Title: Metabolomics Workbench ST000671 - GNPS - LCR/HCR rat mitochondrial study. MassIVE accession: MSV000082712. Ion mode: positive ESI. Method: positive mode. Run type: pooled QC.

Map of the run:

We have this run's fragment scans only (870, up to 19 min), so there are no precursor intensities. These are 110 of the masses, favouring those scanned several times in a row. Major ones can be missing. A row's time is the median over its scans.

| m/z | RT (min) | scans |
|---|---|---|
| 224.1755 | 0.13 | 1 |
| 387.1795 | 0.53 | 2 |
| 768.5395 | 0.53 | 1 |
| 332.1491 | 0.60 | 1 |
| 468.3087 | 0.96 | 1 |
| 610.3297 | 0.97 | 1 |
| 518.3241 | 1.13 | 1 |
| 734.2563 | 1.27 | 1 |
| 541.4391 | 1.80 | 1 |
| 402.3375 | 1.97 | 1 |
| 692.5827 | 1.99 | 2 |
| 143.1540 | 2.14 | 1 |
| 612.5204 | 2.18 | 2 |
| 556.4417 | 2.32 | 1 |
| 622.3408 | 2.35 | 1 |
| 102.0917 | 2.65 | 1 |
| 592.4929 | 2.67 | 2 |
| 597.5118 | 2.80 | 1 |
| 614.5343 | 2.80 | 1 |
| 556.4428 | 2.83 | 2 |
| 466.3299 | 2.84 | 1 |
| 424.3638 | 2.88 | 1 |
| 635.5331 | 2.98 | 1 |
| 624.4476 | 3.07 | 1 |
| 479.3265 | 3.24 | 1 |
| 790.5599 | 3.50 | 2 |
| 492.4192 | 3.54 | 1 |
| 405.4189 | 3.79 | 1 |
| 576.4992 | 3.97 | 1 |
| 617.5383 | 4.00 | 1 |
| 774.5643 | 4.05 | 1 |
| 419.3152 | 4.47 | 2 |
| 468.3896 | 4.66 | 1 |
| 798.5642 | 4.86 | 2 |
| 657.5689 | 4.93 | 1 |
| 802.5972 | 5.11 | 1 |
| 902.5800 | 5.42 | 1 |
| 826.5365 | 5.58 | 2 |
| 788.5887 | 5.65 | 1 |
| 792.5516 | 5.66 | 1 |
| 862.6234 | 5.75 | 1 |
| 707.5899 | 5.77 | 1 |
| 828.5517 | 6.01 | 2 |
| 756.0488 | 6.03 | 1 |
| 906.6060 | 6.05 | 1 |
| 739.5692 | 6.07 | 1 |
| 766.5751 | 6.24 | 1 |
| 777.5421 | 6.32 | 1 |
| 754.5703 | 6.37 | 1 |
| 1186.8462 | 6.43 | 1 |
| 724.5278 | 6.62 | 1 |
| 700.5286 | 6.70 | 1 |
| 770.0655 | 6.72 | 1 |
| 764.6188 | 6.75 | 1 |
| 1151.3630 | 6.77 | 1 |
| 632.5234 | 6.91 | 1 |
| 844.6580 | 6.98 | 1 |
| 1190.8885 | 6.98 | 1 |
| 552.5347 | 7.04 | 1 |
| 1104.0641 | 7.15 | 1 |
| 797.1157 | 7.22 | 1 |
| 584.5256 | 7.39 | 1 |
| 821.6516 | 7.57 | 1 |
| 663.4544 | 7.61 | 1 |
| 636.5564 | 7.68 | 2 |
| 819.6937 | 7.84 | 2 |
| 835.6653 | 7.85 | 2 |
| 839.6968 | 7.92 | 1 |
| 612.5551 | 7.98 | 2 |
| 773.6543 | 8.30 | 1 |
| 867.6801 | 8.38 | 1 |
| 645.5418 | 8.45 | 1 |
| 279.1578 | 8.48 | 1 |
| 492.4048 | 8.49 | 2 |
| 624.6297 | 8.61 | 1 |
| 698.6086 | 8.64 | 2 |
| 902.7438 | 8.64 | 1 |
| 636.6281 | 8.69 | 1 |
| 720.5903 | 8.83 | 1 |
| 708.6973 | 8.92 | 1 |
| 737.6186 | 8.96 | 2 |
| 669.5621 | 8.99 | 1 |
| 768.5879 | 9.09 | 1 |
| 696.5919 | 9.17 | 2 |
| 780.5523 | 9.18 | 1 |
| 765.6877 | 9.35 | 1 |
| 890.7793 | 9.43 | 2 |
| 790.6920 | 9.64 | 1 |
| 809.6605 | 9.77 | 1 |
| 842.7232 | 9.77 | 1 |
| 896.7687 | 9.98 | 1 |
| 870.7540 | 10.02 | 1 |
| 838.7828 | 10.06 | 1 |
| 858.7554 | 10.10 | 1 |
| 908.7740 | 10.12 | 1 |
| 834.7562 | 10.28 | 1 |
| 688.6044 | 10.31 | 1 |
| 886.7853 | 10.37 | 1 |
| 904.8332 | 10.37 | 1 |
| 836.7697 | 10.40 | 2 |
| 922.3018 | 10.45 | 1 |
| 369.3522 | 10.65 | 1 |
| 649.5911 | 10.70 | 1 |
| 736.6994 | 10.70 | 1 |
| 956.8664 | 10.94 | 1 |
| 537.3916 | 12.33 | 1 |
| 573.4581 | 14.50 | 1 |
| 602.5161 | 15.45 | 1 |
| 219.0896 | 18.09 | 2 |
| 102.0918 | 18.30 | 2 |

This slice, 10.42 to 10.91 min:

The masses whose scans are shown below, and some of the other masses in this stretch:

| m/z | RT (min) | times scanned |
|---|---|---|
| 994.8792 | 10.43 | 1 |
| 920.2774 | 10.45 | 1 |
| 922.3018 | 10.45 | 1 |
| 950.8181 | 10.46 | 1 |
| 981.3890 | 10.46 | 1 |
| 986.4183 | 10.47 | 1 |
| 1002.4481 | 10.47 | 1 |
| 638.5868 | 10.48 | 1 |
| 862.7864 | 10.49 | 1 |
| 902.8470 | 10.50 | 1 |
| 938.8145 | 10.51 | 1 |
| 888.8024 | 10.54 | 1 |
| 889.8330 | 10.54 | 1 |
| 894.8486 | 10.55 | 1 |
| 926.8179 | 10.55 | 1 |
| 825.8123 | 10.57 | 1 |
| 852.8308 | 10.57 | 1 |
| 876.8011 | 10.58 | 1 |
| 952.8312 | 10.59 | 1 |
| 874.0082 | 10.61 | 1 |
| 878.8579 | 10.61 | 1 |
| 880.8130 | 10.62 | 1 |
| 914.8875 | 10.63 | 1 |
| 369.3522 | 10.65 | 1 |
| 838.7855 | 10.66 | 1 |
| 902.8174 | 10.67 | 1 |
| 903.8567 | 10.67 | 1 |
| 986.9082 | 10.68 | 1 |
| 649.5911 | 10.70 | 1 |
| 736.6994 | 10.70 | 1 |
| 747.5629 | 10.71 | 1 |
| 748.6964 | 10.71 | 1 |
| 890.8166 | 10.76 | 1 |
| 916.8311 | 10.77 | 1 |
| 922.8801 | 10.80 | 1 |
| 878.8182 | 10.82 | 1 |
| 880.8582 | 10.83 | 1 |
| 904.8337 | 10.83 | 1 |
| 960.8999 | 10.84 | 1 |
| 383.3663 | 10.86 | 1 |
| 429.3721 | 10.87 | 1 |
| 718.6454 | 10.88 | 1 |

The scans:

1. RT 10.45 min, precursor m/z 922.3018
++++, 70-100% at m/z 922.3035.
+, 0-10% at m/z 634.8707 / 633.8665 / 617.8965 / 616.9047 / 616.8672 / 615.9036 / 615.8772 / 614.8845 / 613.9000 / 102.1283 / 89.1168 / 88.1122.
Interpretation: By mass alone: 102.1283 C6H16N+, 88.1122 C5H14N+.

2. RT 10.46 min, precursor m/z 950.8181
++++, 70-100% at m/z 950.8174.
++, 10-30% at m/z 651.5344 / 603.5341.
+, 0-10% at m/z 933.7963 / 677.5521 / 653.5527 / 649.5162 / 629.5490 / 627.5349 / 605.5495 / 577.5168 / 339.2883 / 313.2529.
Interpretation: Level 3: TG 58:7 | C61H104O6 | [M+NH4]+. Only the total of carbons and double bonds is known.
Peak assignments:
313.2529 = C22H33O+
339.2883 = C21H39O3+
577.5168 = C37H69O4+
603.5341 = C39H71O4+
605.5495 = C39H73O4+
627.5349 = C41H71O4+
629.5490 = C41H73O4+
649.5162 = C43H69O4+
651.5344 = C43H71O4+
653.5527 = C43H73O4+
677.5521 = C45H73O4+
933.7963 = C61H105O6+
950.8174 = C61H108NO6+ (precursor)

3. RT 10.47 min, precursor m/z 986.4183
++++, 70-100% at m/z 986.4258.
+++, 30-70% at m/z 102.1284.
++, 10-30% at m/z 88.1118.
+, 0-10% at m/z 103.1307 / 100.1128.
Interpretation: By mass alone: 102.1284 C6H16N+, 100.1128 C6H14N+, 88.1118 C5H14N+.

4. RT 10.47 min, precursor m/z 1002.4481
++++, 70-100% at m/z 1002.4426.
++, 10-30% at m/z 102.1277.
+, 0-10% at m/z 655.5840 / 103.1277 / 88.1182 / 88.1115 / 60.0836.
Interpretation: By mass alone: 102.1277 C6H16N+, 88.1115 C5H14N+.

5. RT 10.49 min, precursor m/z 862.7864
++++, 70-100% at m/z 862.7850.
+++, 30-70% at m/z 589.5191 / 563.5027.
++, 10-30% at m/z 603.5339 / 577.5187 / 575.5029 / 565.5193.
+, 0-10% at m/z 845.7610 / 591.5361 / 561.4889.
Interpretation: triacylglycerol; TG 51:2; C54H100O6; [M+NH4]+.
Peak assignments:
561.4889 = C36H65O4+
563.5027 = C36H67O4+
565.5193 = C36H69O4+
575.5029 = C37H67O4+
577.5187 = C37H69O4+
589.5191 = C38H69O4+
591.5361 = C38H71O4+
603.5339 = C39H71O4+
845.7610 = C54H101O6+
862.7850 = C54H104NO6+ (precursor)

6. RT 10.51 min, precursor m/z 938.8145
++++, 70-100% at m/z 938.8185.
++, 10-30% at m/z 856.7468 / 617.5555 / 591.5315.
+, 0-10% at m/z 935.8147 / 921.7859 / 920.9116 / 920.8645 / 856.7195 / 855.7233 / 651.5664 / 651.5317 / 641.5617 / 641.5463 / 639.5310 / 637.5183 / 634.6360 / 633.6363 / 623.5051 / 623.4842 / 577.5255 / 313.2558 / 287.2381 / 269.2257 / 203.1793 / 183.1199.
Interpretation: Precursor ion composition C60H108NO6+; no structure assigned.
Peak assignments:
203.1793 = C15H23+
269.2257 = C20H29+
287.2381 = C20H31O+
617.5555 = C43H71NO+•
623.5051 = C41H67O4+
633.6363 = C46H81+
637.5183 = C42H69O4+
938.8185 = C60H108NO6+ (precursor)

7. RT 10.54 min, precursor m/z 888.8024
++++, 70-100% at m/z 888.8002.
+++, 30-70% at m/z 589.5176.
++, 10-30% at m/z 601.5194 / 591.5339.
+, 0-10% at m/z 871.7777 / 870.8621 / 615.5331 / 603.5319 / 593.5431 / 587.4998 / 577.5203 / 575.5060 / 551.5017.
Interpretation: Level 3: TG 53:3 | C56H102O6 | [M+NH4]+.
Peak assignments:
551.5017 = C35H67O4+
575.5060 = C37H67O4+
577.5203 = C37H69O4+
589.5176 = C38H69O4+
591.5339 = C38H71O4+
601.5194 = C39H69O4+
615.5331 = C40H71O4+
871.7777 = C56H103O6+
888.8002 = C56H106NO6+ (precursor)

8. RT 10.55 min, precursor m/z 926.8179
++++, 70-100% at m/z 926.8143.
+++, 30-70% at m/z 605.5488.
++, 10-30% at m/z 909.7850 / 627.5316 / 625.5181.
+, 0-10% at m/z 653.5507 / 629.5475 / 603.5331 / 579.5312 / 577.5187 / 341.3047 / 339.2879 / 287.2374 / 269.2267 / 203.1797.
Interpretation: Ion formula C59H108NO6+; adduct and structure open. Likely class: Glycerolipids.
Peak assignments:
203.1797 = C15H23+
269.2267 = C20H29+
287.2374 = C20H31O+
339.2879 = C21H39O3+
341.3047 = C21H41O3+
577.5187 = C37H69O4+
603.5331 = C39H71O4+
605.5488 = C39H73O4+
625.5181 = C41H69O4+
629.5475 = C41H73O4+
653.5507 = C43H73O4+
926.8143 = C59H108NO6+ (precursor)

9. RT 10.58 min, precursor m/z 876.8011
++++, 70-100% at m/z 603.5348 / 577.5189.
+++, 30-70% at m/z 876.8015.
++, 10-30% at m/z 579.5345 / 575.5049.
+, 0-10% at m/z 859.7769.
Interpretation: triacylglycerol; TG 52:2; C55H102O6; [M+NH4]+.
Peak assignments:
575.5049 = C37H67O4+
577.5189 = C37H69O4+
579.5345 = C37H71O4+
603.5348 = C39H71O4+
859.7769 = C55H103O6+
876.8015 = C55H106NO6+ (precursor)

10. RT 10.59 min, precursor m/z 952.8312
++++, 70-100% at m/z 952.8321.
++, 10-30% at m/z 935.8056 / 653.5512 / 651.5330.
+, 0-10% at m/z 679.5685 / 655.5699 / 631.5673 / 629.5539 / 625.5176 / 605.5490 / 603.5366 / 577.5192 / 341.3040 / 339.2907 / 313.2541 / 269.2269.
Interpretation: [M+NH4]+ of TG 58:6, C61H106O6 (rule-based lipid annotation).
Peak assignments:
269.2269 = C20H29+
313.2541 = C22H33O+
339.2907 = C21H39O3+
341.3040 = C21H41O3+
577.5192 = C37H69O4+
603.5366 = C39H71O4+
605.5490 = C39H73O4+
625.5176 = C41H69O4+
629.5539 = C41H73O4+
631.5673 = C41H75O4+
651.5330 = C43H71O4+
653.5512 = C43H73O4+
655.5699 = C43H75O4+
679.5685 = C45H75O4+
935.8056 = C61H107O6+
952.8321 = C61H110NO6+ (precursor)

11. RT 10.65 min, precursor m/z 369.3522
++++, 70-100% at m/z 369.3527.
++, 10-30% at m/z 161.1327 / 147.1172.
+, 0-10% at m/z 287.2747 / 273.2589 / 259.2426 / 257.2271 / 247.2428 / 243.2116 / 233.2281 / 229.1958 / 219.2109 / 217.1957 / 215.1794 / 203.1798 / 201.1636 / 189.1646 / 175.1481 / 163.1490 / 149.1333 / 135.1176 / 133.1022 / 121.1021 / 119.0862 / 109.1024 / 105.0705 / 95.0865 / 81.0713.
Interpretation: Ion formula C27H45+; adduct and structure open. Likely class: Steroids and steroid derivatives.
Peak assignments:
95.0865 = C7H11+
105.0705 = C8H9+
109.1024 = C8H13+
119.0862 = C9H11+
121.1021 = C9H13+
133.1022 = C10H13+
135.1176 = C10H15+
147.1172 = C11H15+
149.1333 = C11H17+
161.1327 = C12H17+
163.1490 = C12H19+
175.1481 = C13H19+
189.1646 = C14H21+
201.1636 = C15H21+
203.1798 = C15H23+
215.1794 = C16H23+
217.1957 = C16H25+
219.2109 = C16H27+
229.1958 = C17H25+
233.2281 = C17H29+
243.2116 = C18H27+
247.2428 = C18H31+
257.2271 = C19H29+
259.2426 = C19H31+
273.2589 = C20H33+
287.2747 = C21H35+
369.3527 = C27H45+ (precursor)

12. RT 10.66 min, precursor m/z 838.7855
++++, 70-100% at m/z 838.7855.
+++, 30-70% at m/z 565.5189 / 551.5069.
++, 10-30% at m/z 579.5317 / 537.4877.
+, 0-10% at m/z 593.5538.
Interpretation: Level 3: TG 49:0 | C52H100O6 | [M+NH4]+.
Peak assignments:
537.4877 = C34H65O4+
551.5069 = C35H67O4+
565.5189 = C36H69O4+
593.5538 = C38H73O4+
838.7855 = C52H104NO6+ (precursor)

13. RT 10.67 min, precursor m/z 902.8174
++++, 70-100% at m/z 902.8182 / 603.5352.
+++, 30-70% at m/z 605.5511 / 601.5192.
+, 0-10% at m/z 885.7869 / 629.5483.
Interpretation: Level 3: TG 54:3 | C57H104O6 | [M+NH4]+.
Peak assignments:
601.5192 = C39H69O4+
603.5352 = C39H71O4+
605.5511 = C39H73O4+
629.5483 = C41H73O4+
885.7869 = C57H105O6+
902.8182 = C57H108NO6+ (precursor)

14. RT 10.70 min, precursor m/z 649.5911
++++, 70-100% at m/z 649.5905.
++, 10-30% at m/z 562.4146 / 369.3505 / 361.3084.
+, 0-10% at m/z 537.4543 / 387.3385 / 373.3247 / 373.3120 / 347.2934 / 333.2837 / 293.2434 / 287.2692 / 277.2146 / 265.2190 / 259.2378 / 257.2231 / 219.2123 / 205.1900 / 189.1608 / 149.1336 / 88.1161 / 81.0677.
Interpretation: C45H77O2+; most likely C45H76O2 as [M+H]+. No structure assigned.

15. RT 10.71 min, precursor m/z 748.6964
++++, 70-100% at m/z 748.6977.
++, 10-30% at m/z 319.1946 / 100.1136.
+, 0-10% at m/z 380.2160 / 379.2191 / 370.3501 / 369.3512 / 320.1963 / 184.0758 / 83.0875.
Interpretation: Ion formula probably C51H90NO2+.

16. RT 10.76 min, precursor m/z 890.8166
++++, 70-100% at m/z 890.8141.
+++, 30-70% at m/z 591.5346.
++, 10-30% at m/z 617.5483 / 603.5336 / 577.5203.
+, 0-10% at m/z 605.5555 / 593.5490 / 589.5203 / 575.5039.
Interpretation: [M+NH4]+ of TG 53:2, C56H104O6 (rule-based lipid annotation). Sum composition; the individual chains are not resolved.
Peak assignments:
575.5039 = C37H67O4+
577.5203 = C37H69O4+
589.5203 = C38H69O4+
591.5346 = C38H71O4+
593.5490 = C38H73O4+
603.5336 = C39H71O4+
617.5483 = C40H73O4+
890.8141 = C56H108NO6+ (precursor)

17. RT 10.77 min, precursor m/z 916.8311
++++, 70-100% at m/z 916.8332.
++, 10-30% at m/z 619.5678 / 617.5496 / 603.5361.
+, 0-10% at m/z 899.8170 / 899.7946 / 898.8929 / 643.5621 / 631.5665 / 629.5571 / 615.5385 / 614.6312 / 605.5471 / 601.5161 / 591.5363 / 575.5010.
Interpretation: Level 3: TG 55:3 | C58H106O6 | [M+NH4]+.
Peak assignments:
575.5010 = C37H67O4+
591.5363 = C38H71O4+
603.5361 = C39H71O4+
615.5385 = C40H71O4+
617.5496 = C40H73O4+
619.5678 = C40H75O4+
631.5665 = C41H75O4+
916.8332 = C58H110NO6+ (precursor)

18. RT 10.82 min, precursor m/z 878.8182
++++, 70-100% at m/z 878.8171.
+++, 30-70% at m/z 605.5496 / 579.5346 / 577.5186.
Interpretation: Lipid: TG 52:1 (C55H104O6, [M+NH4]+).
Peak assignments:
577.5186 = C37H69O4+
579.5346 = C37H71O4+
605.5496 = C39H73O4+
878.8171 = C55H108NO6+ (precursor)

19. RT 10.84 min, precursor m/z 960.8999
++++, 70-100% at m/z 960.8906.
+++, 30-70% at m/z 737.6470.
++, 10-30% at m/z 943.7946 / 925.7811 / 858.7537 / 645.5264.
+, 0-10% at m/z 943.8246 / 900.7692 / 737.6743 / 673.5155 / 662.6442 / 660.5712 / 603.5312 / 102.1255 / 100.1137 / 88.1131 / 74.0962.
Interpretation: Ion formula probably C61H118NO6+. This scan alone may not settle the call.

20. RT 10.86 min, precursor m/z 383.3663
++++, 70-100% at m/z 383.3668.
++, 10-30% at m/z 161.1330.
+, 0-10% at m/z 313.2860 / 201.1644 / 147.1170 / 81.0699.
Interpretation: By mass alone: 161.1330 C12H17+, 147.1170 C11H15+, 81.0699 C6H9+.

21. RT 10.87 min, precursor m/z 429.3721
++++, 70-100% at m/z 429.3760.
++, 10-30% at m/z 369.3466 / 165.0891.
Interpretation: Ion formula probably C29H49O2+. Possibly formed in the source.

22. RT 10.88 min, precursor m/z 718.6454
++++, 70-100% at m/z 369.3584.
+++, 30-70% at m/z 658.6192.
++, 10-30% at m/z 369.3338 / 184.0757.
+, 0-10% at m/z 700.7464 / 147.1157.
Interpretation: Ion formula probably C49H84NO2+. This scan alone may not settle the call.

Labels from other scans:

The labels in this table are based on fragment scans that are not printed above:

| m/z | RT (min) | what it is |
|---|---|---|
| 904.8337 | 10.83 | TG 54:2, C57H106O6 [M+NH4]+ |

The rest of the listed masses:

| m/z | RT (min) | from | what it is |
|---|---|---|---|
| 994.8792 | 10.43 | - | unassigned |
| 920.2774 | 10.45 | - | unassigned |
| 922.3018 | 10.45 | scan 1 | unassigned |
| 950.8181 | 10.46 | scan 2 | TG 58:7, C61H104O6 [M+NH4]+ |
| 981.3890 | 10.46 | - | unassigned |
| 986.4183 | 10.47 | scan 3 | unassigned |
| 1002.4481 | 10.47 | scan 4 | unassigned |
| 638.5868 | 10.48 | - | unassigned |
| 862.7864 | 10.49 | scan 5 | TG 51:2, C54H100O6 [M+NH4]+ |
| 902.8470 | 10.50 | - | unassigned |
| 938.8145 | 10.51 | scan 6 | C60H108NO6+ |
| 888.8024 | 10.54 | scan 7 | TG 53:3, C56H102O6 [M+NH4]+ |
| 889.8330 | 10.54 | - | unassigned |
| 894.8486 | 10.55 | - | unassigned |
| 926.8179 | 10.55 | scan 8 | C59H108NO6+ |
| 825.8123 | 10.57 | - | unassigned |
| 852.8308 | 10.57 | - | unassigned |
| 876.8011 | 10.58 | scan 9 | TG 52:2, C55H102O6 [M+NH4]+ |
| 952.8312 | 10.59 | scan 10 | TG 58:6, C61H106O6 [M+NH4]+ |
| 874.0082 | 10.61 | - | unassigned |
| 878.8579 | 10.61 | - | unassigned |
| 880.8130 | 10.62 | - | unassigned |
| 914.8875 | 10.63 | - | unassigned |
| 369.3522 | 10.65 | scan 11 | C27H45+ |
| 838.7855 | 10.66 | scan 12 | TG 49:0, C52H100O6 [M+NH4]+ |
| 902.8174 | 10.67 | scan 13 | TG 54:3, C57H104O6 [M+NH4]+ |
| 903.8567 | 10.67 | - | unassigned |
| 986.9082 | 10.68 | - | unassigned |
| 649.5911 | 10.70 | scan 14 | probably C45H76O2 [M+H]+ |
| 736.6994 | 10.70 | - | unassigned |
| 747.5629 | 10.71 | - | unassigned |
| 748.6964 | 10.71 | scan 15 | tentatively C51H90NO2+ |
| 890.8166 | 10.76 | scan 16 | TG 53:2, C56H104O6 [M+NH4]+ |
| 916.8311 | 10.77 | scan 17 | TG 55:3, C58H106O6 [M+NH4]+ |
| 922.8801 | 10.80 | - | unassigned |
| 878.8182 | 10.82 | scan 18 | TG 52:1, C55H104O6 [M+NH4]+ |
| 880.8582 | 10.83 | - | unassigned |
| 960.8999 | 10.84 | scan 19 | tentatively C61H118NO6+ |
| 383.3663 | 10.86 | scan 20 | unassigned |
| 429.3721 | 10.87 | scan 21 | tentatively C29H49O2+ |
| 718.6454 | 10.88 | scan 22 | tentatively C49H84NO2+ |